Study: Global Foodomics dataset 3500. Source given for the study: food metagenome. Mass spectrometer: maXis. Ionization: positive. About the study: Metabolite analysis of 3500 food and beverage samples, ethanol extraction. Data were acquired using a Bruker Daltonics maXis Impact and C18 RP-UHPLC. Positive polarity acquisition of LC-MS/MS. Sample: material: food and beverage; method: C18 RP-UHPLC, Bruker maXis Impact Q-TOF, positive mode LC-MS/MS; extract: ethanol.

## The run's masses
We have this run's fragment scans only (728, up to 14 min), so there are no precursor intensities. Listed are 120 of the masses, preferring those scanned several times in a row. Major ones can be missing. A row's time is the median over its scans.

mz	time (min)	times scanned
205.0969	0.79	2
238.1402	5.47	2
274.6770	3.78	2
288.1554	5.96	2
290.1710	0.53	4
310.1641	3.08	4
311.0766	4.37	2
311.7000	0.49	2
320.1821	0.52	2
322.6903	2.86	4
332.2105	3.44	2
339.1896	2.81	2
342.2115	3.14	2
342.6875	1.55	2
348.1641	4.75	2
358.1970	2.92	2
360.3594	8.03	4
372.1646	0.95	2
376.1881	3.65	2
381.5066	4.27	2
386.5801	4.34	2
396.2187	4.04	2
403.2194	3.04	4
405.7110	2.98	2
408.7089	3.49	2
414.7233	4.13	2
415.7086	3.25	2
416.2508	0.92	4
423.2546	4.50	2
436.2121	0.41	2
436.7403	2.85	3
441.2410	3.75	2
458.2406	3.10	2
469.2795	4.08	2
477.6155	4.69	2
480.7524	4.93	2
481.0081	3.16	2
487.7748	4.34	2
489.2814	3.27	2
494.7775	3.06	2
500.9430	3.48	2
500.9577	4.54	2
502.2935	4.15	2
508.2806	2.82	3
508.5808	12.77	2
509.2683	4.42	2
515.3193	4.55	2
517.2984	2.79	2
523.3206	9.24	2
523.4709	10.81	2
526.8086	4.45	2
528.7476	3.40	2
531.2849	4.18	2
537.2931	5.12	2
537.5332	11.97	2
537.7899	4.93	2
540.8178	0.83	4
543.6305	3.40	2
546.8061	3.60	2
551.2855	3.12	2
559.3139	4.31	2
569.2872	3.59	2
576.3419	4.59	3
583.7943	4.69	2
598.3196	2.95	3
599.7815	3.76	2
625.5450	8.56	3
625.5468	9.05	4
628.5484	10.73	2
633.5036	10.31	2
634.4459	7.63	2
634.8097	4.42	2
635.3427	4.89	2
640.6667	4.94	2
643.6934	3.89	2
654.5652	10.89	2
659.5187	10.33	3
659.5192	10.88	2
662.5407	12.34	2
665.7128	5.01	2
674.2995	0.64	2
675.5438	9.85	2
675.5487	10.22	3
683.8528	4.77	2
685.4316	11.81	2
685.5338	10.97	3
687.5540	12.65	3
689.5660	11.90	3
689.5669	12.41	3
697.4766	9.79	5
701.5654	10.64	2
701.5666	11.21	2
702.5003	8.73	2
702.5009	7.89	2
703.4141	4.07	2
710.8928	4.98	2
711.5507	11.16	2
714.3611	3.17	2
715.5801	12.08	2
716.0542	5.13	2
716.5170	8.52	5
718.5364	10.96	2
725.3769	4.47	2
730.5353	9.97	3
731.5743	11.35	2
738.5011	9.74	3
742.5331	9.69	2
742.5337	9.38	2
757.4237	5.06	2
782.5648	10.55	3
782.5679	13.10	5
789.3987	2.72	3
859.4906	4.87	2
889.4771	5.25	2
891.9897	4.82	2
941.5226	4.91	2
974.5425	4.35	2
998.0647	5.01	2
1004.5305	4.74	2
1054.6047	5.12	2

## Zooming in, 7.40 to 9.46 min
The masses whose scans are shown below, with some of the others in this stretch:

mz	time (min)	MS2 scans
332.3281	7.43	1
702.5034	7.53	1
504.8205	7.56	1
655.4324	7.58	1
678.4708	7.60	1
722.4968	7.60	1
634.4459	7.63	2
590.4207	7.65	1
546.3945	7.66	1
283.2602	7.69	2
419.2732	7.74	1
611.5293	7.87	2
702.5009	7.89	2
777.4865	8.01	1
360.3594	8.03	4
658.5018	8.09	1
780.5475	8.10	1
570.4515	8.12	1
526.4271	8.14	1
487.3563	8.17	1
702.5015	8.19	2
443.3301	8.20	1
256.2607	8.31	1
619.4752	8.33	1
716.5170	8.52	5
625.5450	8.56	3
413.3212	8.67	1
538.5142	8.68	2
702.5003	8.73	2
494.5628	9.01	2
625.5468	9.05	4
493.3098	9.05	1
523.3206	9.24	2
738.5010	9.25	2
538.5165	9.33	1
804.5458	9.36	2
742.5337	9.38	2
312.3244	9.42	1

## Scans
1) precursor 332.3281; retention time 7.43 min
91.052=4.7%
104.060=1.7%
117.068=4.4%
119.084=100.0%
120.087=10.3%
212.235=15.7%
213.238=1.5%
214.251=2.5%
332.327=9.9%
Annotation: Likely dodecyl-[(4-ethylphenyl)methyl]-dimethylazanium, CCCCCCCCCCCC[N+](C)(C)Cc1ccc(CC)cc1 or a close isomer (C23H42N, [M]+). Likely class: Benzene and substituted derivatives.
Peak formulas, by exact mass: 91.052 C7H7+; 117.068 C9H9+; 119.084 C9H11+; 212.235 C14H30N+; 332.327 C23H42N+ (precursor)

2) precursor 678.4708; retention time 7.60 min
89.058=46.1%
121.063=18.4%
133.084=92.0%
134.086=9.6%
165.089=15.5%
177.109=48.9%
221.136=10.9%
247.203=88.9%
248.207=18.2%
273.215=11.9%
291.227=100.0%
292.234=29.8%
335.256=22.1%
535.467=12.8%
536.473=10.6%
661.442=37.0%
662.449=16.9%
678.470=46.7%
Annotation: Tentatively CCCCCCCCCc1ccc(OCCOCCOCCOCCOCCOCCOCCOCCOCCOCCO)cc1 or a related isomer (C35H64O11, [M+NH4]+).
Possible structures for C35H64O11 [M+NH4]+ (probability): 27% CCCCCCCCCc1ccc(OCCOCCOCCOCCOCCOCCOCCOCCOCCOCCO)cc1; 16% CCCCCCC(C)(C)c1ccc(OCCOCCOCCOCCOCCOCCOCCOCCOCCOCCO)cc1; 4% CC(C)CC(C)CC(C)c1ccc(OCCOCCOCCOCCOCCOCCOCCOCCOCCOCCO)cc1; 53% something else
Peak formulas, by exact mass: 89.058 C4H9O2+; 121.063 C8H9O+; 133.084 C6H13O3+; 165.089 C10H13O2+; 221.136 C10H21O5+; 247.203 C17H27O+; 291.227 C19H31O2+; 335.256 C21H35O3+; 535.467 C34H63O4+; 661.442 C35H65O11+; 662.449 C34H64NO11+; 678.470 C35H68NO11+ (precursor)

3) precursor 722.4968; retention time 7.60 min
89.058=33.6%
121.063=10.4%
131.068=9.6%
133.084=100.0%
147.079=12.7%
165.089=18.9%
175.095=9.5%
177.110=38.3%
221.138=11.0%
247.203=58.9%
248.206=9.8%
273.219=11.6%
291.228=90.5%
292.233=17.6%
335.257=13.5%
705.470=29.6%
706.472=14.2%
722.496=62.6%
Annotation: Ion C37H72NO12+, likely [M+NH4]+ of C37H68O12; structure open. A better scan would help confirm this.
Possible structures for C37H68O12 [M+NH4]+ (probability): 22% CCCCCCCCCc1ccc(OCCOCCOCCOCCOCCOCCOCCOCCOCCOCCOCCO)cc1; 12% CCCCCCC(C)(C)c1ccc(OCCOCCOCCOCCOCCOCCOCCOCCOCCOCCOCCO)cc1; 3% CCC(C)CCC(CC)c1ccc(OCCOCCOCCOCCOCCOCCOCCOCCOCCOCCOCCO)cc1; 63% something else
Peak formulas, by exact mass: 89.058 C4H9O2+; 121.063 C8H9O+; 131.068 C6H11O3+; 133.084 C6H13O3+; 147.079 C10H11O+; 165.089 C10H13O2+; 175.095 C8H15O4+; 177.110 C8H17O4+; 221.138 C10H21O5+; 247.203 C17H27O+; 273.219 C19H29O+; 291.228 C19H31O2+; 335.257 C21H35O3+; 705.470 C37H69O12+; 722.496 C37H72NO12+ (precursor)

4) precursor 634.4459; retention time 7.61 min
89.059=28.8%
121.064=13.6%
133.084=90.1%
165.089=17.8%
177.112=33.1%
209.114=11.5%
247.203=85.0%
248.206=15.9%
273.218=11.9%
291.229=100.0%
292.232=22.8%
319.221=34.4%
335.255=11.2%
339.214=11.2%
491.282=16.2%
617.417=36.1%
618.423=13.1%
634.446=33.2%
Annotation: Tentatively Nonoxynol-9, CCCCCCCCCc1ccc(OCCOCCOCCOCCOCCOCCOCCOCCOCCO)cc1 (C33H60O10, [M+NH4]+). Likely class: Phenol ethers.
Possible structures for C33H60O10 [M+NH4]+ (probability): 53% Nonoxynol-9, CCCCCCCCCc1ccc(OCCOCCOCCOCCOCCOCCOCCOCCOCCO)cc1; 7% CCC(C)CCC(CC)c1ccc(OCCOCCOCCOCCOCCOCCOCCOCCOCCO)cc1; 6% CCC(C)CC(C)(CC)c1ccc(OCCOCCOCCOCCOCCOCCOCCOCCOCCO)cc1; 5% CCCCCCC(C)(C)c1ccc(OCCOCCOCCOCCOCCOCCOCCOCCOCCO)cc1; 29% something else
Peak formulas, by exact mass: 89.059 C4H9O2+; 121.064 C8H9O+; 133.084 C6H13O3+; 165.089 C10H13O2+; 177.112 C8H17O4+; 209.114 C12H17O3+; 247.203 C17H27O+; 273.218 C19H29O+; 291.229 C19H31O2+; 335.255 C21H35O3+; 339.214 C19H31O5+; 491.282 C24H43O10+; 617.417 C33H61O10+; 634.446 C33H64NO10+ (precursor)

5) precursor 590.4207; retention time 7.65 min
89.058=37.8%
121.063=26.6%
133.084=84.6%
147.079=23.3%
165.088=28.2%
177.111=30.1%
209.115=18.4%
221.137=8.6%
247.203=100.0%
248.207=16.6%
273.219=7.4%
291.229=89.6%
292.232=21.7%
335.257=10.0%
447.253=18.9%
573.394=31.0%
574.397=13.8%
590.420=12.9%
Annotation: Tentatively CCCCCCCCCc1ccc(OCCOCCOCCOCCOCCOCCOCCOCCO)cc1 or a related isomer (C31H56O9, [M+NH4]+). Likely class: Benzene and substituted derivatives.
Possible structures for C31H56O9 [M+NH4]+ (probability): 19% CCCCCCC(C)(C)c1ccc(OCCOCCOCCOCCOCCOCCOCCOCCO)cc1; 19% CCCCCCCCCc1ccc(OCCOCCOCCOCCOCCOCCOCCOCCO)cc1; 62% something else
Peak formulas, by exact mass: 121.063 C8H9O+; 147.079 C10H11O+; 165.088 C10H13O2+; 209.115 C12H17O3+; 247.203 C17H27O+; 273.219 C19H29O+; 291.229 C19H31O2+; 447.253 C22H39O9+; 573.394 C31H57O9+; 590.420 C31H60NO9+ (precursor)

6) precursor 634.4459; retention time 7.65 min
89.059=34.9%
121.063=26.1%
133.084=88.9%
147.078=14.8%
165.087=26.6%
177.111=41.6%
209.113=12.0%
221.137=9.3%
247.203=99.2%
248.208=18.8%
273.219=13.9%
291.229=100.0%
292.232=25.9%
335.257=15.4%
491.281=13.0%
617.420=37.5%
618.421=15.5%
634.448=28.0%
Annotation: Tentatively Nonoxynol-9, CCCCCCCCCc1ccc(OCCOCCOCCOCCOCCOCCOCCOCCOCCO)cc1 (C33H60O10, [M+NH4]+). Likely class: Phenol ethers.
Possible structures for C33H60O10 [M+NH4]+ (probability): 54% Nonoxynol-9, CCCCCCCCCc1ccc(OCCOCCOCCOCCOCCOCCOCCOCCOCCO)cc1; 7% CCC(C)CCC(CC)c1ccc(OCCOCCOCCOCCOCCOCCOCCOCCOCCO)cc1; 6% CCC(C)CC(C)(CC)c1ccc(OCCOCCOCCOCCOCCOCCOCCOCCOCCO)cc1; 5% CCCCCCC(C)(C)c1ccc(OCCOCCOCCOCCOCCOCCOCCOCCOCCO)cc1; 28% something else
Peak formulas, by exact mass: 89.059 C4H9O2+; 121.063 C8H9O+; 133.084 C6H13O3+; 147.078 C10H11O+; 177.111 C8H17O4+; 221.137 C10H21O5+; 247.203 C17H27O+; 273.219 C19H29O+; 291.229 C19H31O2+; 335.257 C21H35O3+; 491.281 C24H43O10+; 617.420 C33H61O10+; 634.448 C33H64NO10+ (precursor)

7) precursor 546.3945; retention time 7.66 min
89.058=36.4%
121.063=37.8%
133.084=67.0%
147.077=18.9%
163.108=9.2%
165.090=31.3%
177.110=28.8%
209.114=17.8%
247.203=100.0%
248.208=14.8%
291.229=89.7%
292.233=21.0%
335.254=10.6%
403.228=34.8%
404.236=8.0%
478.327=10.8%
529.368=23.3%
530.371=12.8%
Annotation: Tentatively CCCCCCCCCc1ccc(OCCOCCOCCOCCOCCOCCOCCO)cc1 or a related isomer (C29H52O8, [M+NH4]+).
Possible structures for C29H52O8 [M+NH4]+ (probability): 21% CCCCCCCCCc1ccc(OCCOCCOCCOCCOCCOCCOCCO)cc1; 17% CCCCCCC(C)(C)c1ccc(OCCOCCOCCOCCOCCOCCOCCO)cc1; 62% something else
Peak formulas, by exact mass: 121.063 C8H9O+; 165.090 C10H13O2+; 209.114 C12H17O3+; 247.203 C17H27O+; 291.229 C19H31O2+; 403.228 C20H35O8+; 529.368 C29H53O8+; 530.371 C28H52NO8+

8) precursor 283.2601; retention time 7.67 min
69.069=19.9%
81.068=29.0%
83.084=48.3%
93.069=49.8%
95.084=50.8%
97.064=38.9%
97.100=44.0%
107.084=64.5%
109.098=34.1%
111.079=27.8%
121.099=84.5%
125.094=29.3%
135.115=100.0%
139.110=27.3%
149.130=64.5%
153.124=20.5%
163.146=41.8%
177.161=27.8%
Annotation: Ion C18H35O2+, likely [M+H]+ of C18H34O2; structure open. A better scan would help confirm this.
Peak formulas, by exact mass: 69.069 C5H9+; 81.068 C6H9+; 83.084 C6H11+; 93.069 C7H9+; 95.084 C7H11+; 97.064 C6H9O+; 97.100 C7H13+; 107.084 C8H11+; 111.079 C7H11O+; 121.099 C9H13+; 125.094 C8H13O+; 135.115 C10H15+; 139.110 C9H15O+; 149.130 C11H17+

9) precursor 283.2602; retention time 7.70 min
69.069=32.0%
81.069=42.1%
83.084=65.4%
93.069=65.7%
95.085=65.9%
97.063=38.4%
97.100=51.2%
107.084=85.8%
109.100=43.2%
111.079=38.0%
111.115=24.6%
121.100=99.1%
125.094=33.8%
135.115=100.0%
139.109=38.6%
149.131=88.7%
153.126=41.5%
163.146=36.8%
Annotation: Ion C18H35O2+, likely [M+H]+ of C18H34O2; structure open. Likely class: Fatty Acyls.
Peak formulas, by exact mass: 69.069 C5H9+; 81.069 C6H9+; 83.084 C6H11+; 93.069 C7H9+; 95.085 C7H11+; 97.063 C6H9O+; 97.100 C7H13+; 107.084 C8H11+; 109.100 C8H13+; 111.079 C7H11O+; 111.115 C8H15+; 121.100 C9H13+; 125.094 C8H13O+; 135.115 C10H15+; 139.109 C9H15O+; 149.131 C11H17+; 153.126 C10H17O+

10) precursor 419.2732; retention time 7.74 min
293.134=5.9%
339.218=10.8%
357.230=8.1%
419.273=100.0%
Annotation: Ion C23H40NaO5+, likely [M+Na]+ of C23H40O5; structure open. This ion alone may not settle the call.
Peak formulas, by exact mass: 293.134 C14H22NaO5+; 339.218 C19H31O5+; 419.273 C23H40NaO5+ (precursor)

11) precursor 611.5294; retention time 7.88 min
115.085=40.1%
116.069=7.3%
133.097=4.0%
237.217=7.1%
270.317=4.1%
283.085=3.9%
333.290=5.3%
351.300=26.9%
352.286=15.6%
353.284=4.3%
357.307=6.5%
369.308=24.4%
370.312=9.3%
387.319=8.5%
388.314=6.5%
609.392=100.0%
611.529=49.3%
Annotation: Fragments with one fitting formula: 116.069 C5H10NO2+, 115.085 C5H11N2O+.

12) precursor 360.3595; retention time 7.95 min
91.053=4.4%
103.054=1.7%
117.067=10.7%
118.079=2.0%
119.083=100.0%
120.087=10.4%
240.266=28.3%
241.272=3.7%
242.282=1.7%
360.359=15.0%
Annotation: Tentatively (4-ethylphenyl)methyl-dimethyl-tetradecylazanium, CCCCCCCCCCCCCC[N+](C)(C)Cc1ccc(CC)cc1 or a related isomer (C25H46N, [M]+). Likely class: Benzene and substituted derivatives.
Peak formulas, by exact mass: 91.053 C7H7+; 119.083 C9H11+; 240.266 C16H34N+; 360.359 C25H46N+ (precursor)

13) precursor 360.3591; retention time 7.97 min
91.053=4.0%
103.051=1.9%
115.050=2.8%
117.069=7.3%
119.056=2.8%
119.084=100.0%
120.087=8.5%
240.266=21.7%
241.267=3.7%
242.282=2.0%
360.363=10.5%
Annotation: Tentatively (4-ethylphenyl)methyl-dimethyl-tetradecylazanium, CCCCCCCCCCCCCC[N+](C)(C)Cc1ccc(CC)cc1 or a related isomer (C25H46N, [M]+). Likely class: Benzene and substituted derivatives.
Peak formulas, by exact mass: 91.053 C7H7+; 117.069 C9H9+; 119.084 C9H11+; 240.266 C16H34N+; 360.363 C25H46N+ (precursor)

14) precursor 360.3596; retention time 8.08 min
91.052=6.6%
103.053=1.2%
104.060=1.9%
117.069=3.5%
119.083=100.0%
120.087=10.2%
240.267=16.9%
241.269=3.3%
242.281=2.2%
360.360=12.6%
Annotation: Tentatively (4-ethylphenyl)methyl-dimethyl-tetradecylazanium, CCCCCCCCCCCCCC[N+](C)(C)Cc1ccc(CC)cc1 or a related isomer (C25H46N, [M]+). Likely class: Benzene and substituted derivatives.
Peak formulas, by exact mass: 91.052 C7H7+; 119.083 C9H11+; 240.267 C16H34N+; 360.360 C25H46N+ (precursor)

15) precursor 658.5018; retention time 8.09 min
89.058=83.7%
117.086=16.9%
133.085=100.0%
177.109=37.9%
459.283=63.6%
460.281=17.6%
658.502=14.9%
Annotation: Ion C33H72NO11+, likely [M+NH4]+ of C33H68O11; structure open. Likely class: Organooxygen compounds.
Possible structures for C33H68O11 [M+NH4]+ (probability): 23% C13-Alcohol-10-ethoxylate, CCCCCCCCCCCCCOCCOCCOCCOCCOCCOCCOCCOCCOCCOCCO; 20% CCCCCCCCCCCC(C)OCCOCCOCCOCCOCCOCCOCCOCCOCCOCCO; 5% CC(C)CCCCCCCCCCOCCOCCOCCOCCOCCOCCOCCOCCOCCOCCO; 52% something else
Peak formulas, by exact mass: 89.058 C4H9O2+; 133.085 C6H13O3+; 177.109 C8H17O4+; 459.283 C20H43O11+; 658.502 C33H72NO11+ (precursor)

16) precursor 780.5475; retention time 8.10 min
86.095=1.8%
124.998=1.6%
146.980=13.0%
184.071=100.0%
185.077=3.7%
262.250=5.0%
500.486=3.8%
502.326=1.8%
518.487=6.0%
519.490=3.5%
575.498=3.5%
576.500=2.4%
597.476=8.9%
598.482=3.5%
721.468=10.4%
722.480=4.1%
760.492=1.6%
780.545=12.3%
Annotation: Best ion formula, uncertain: C42H80NNaO8P+. Likely class: Glycerophospholipids.
Peak formulas, by exact mass: 146.980 C2H5NaO4P+; 721.468 C39H71NaO8P+; 780.545 C42H80NNaO8P+ (precursor)

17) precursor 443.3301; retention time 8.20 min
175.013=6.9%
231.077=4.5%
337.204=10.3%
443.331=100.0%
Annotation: Best ion formula, uncertain: C23H48NaO6+. This ion alone may not settle the call.

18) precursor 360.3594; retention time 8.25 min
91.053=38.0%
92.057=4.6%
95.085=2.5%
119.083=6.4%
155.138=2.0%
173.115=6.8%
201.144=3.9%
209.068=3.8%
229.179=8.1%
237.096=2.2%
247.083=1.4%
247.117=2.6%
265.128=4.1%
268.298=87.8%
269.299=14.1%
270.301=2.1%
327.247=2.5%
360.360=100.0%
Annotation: Ion C25H46N+, likely [M]+ of C25H46N; structure open. A better scan would help confirm this.
Possible structures for C25H46N [M]+ (probability): 43% (4-ethylphenyl)methyl-dimethyl-tetradecylazanium, CCCCCCCCCCCCCC[N+](C)(C)Cc1ccc(CC)cc1; 57% something else
Peak formulas, by exact mass: 91.053 C7H7+; 268.298 C18H38N+; 360.360 C25H46N+ (precursor)

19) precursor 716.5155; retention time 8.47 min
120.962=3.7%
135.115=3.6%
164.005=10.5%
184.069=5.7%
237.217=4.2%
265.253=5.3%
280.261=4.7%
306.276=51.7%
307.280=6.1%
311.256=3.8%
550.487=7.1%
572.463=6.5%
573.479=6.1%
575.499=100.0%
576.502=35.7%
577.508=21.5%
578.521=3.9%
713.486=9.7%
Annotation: Best ion formula, uncertain: C39H75NO8P+. Likely class: Glycerophospholipids.
Peak formulas, by exact mass: 265.253 C18H33O+; 280.261 C18H34NO+; 306.276 C20H36NO+; 575.499 C37H67O4+

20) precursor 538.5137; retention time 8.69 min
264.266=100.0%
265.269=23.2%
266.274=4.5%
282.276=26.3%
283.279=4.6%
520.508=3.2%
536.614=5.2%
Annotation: Formula candidates: C34H68NO3+, score 0.30.

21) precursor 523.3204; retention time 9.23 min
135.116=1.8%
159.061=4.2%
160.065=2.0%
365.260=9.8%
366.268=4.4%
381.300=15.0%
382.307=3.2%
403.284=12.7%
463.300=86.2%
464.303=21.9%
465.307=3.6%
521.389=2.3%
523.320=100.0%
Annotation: Tentatively 2,3-diacetyloxypropyl 12-acetyloxyoctadecanoate, CCCCCCC(CCCCCCCCCCC(=O)OCC(COC(C)=O)OC(C)=O)OC(C)=O or a related isomer (C27H48O8, [M+Na]+).
Possible structures for C27H48O8 [M+Na]+ (probability): 37% 2,3-diacetyloxypropyl 12-acetyloxyoctadecanoate, CCCCCCC(CCCCCCCCCCC(=O)OCC(COC(C)=O)OC(C)=O)OC(C)=O; 7% 1,3-diacetyloxypropan-2-yl 12-acetyloxyoctadecanoate, CCCCCCC(CCCCCCCCCCC(=O)OC(COC(C)=O)COC(C)=O)OC(C)=O; 6% CCCCCCCC(CCCCCCCCCC(=O)OCC(COC(C)=O)OC(C)=O)OC(C)=O; 3% 2,3-diacetyloxypropyl 3-acetyloxyoctadecanoate, CCCCCCCCCCCCCCCC(CC(=O)OCC(COC(C)=O)OC(C)=O)OC(C)=O; 47% something else
Peak formulas, by exact mass: 159.061 C5H12NaO4+; 463.300 C25H44NaO6+; 523.320 C27H48NaO8+ (precursor)

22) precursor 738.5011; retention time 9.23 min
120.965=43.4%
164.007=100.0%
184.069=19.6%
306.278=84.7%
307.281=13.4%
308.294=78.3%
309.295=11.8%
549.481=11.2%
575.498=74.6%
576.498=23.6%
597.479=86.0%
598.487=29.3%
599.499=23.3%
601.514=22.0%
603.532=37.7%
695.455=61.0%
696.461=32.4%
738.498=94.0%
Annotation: Best ion formula, uncertain: C39H74NNaO8P+. Likely class: Glycerophospholipids.
Peak formulas, by exact mass: 164.007 C2H8NNaO4P+; 597.479 C37H66NaO4+; 599.499 C37H68NaO4+; 601.514 C37H70NaO4+; 603.532 C37H72NaO4+; 695.455 C37H69NaO8P+; 696.461 C36H68NNaO8P+; 738.498 C39H74NNaO8P+ (precursor)

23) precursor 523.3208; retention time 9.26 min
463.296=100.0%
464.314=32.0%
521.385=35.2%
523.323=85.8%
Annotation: Tentatively 2,3-diacetyloxypropyl 12-acetyloxyoctadecanoate, CCCCCCC(CCCCCCCCCCC(=O)OCC(COC(C)=O)OC(C)=O)OC(C)=O or a related isomer (C27H48O8, [M+Na]+). A better scan would help confirm this.
Possible structures for C27H48O8 [M+Na]+ (probability): 34% 2,3-diacetyloxypropyl 12-acetyloxyoctadecanoate, CCCCCCC(CCCCCCCCCCC(=O)OCC(COC(C)=O)OC(C)=O)OC(C)=O; 6% 1,3-diacetyloxypropan-2-yl 12-acetyloxyoctadecanoate, CCCCCCC(CCCCCCCCCCC(=O)OC(COC(C)=O)COC(C)=O)OC(C)=O; 6% CCCCCCCC(CCCCCCCCCC(=O)OCC(COC(C)=O)OC(C)=O)OC(C)=O; 3% 2,3-diacetyloxypropyl 3-acetyloxyoctadecanoate, CCCCCCCCCCCCCCCC(CC(=O)OCC(COC(C)=O)OC(C)=O)OC(C)=O; 51% something else
Peak formulas, by exact mass: 463.296 C25H44NaO6+; 523.323 C27H48NaO8+ (precursor)

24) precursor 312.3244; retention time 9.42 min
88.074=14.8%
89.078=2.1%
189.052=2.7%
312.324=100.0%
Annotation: Best ion formula, uncertain: C20H42NO+.
Possible structures for C20H41NO [M+H]+ (probability): 12% 4-hexadecylmorpholine, CCCCCCCCCCCCCCCCN1CCOCC1; 88% something else
Peak formulas, by exact mass: 88.074 C4H10NO+; 312.324 C20H42NO+ (precursor)

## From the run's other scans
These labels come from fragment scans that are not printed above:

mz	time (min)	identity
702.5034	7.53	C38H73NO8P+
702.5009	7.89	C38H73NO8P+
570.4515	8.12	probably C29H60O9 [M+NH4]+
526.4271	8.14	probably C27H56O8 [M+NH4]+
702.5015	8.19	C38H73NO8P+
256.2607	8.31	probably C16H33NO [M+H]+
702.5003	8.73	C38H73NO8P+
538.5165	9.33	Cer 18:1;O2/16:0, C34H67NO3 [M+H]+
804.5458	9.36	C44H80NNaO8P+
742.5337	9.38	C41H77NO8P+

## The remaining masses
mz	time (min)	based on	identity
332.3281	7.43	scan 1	likely dodecyl-[(4-ethylphenyl)methyl]-dimethylazanium or an isomer, C23H42N [M]+, usually a lab contaminant
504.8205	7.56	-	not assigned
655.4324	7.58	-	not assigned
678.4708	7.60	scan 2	tentatively CCCCCCCCCc1ccc(OCCOCCOCCOCCOCCOCCOCCOCCOCCOCCO)cc1 or an isomer, C35H64O11 [M+NH4]+, usually a lab contaminant
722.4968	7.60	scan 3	probably C37H68O12 [M+NH4]+, in a PEG-type series, so probably a contaminant
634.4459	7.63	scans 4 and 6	tentatively Nonoxynol-9, C33H60O10 [M+NH4]+, usually a lab contaminant
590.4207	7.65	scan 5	tentatively CCCCCCCCCc1ccc(OCCOCCOCCOCCOCCOCCOCCOCCO)cc1 or an isomer, C31H56O9 [M+NH4]+, usually a lab contaminant
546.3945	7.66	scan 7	tentatively CCCCCCCCCc1ccc(OCCOCCOCCOCCOCCOCCOCCO)cc1 or an isomer, C29H52O8 [M+NH4]+, usually a lab contaminant
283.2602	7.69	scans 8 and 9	probably C18H34O2 [M+H]+
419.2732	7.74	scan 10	probably C23H40O5 [M+Na]+
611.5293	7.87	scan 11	not assigned
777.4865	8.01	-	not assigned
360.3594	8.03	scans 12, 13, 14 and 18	tentatively (4-ethylphenyl)methyl-dimethyl-tetradecylazanium or an isomer, C25H46N [M]+, usually a lab contaminant
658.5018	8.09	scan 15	probably C33H68O11 [M+NH4]+
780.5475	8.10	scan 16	tentatively C42H80NNaO8P+
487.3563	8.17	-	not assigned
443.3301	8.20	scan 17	tentatively C23H48NaO6+
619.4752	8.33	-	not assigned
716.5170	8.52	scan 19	tentatively C39H75NO8P+
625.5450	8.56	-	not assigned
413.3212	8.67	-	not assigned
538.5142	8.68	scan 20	not assigned
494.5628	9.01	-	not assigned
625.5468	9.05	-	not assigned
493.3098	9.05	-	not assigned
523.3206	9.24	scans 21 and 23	tentatively 2,3-diacetyloxypropyl 12-acetyloxyoctadecanoate or an isomer, C27H48O8 [M+Na]+
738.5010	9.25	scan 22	tentatively C39H74NNaO8P+
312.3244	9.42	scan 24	tentatively C20H42NO+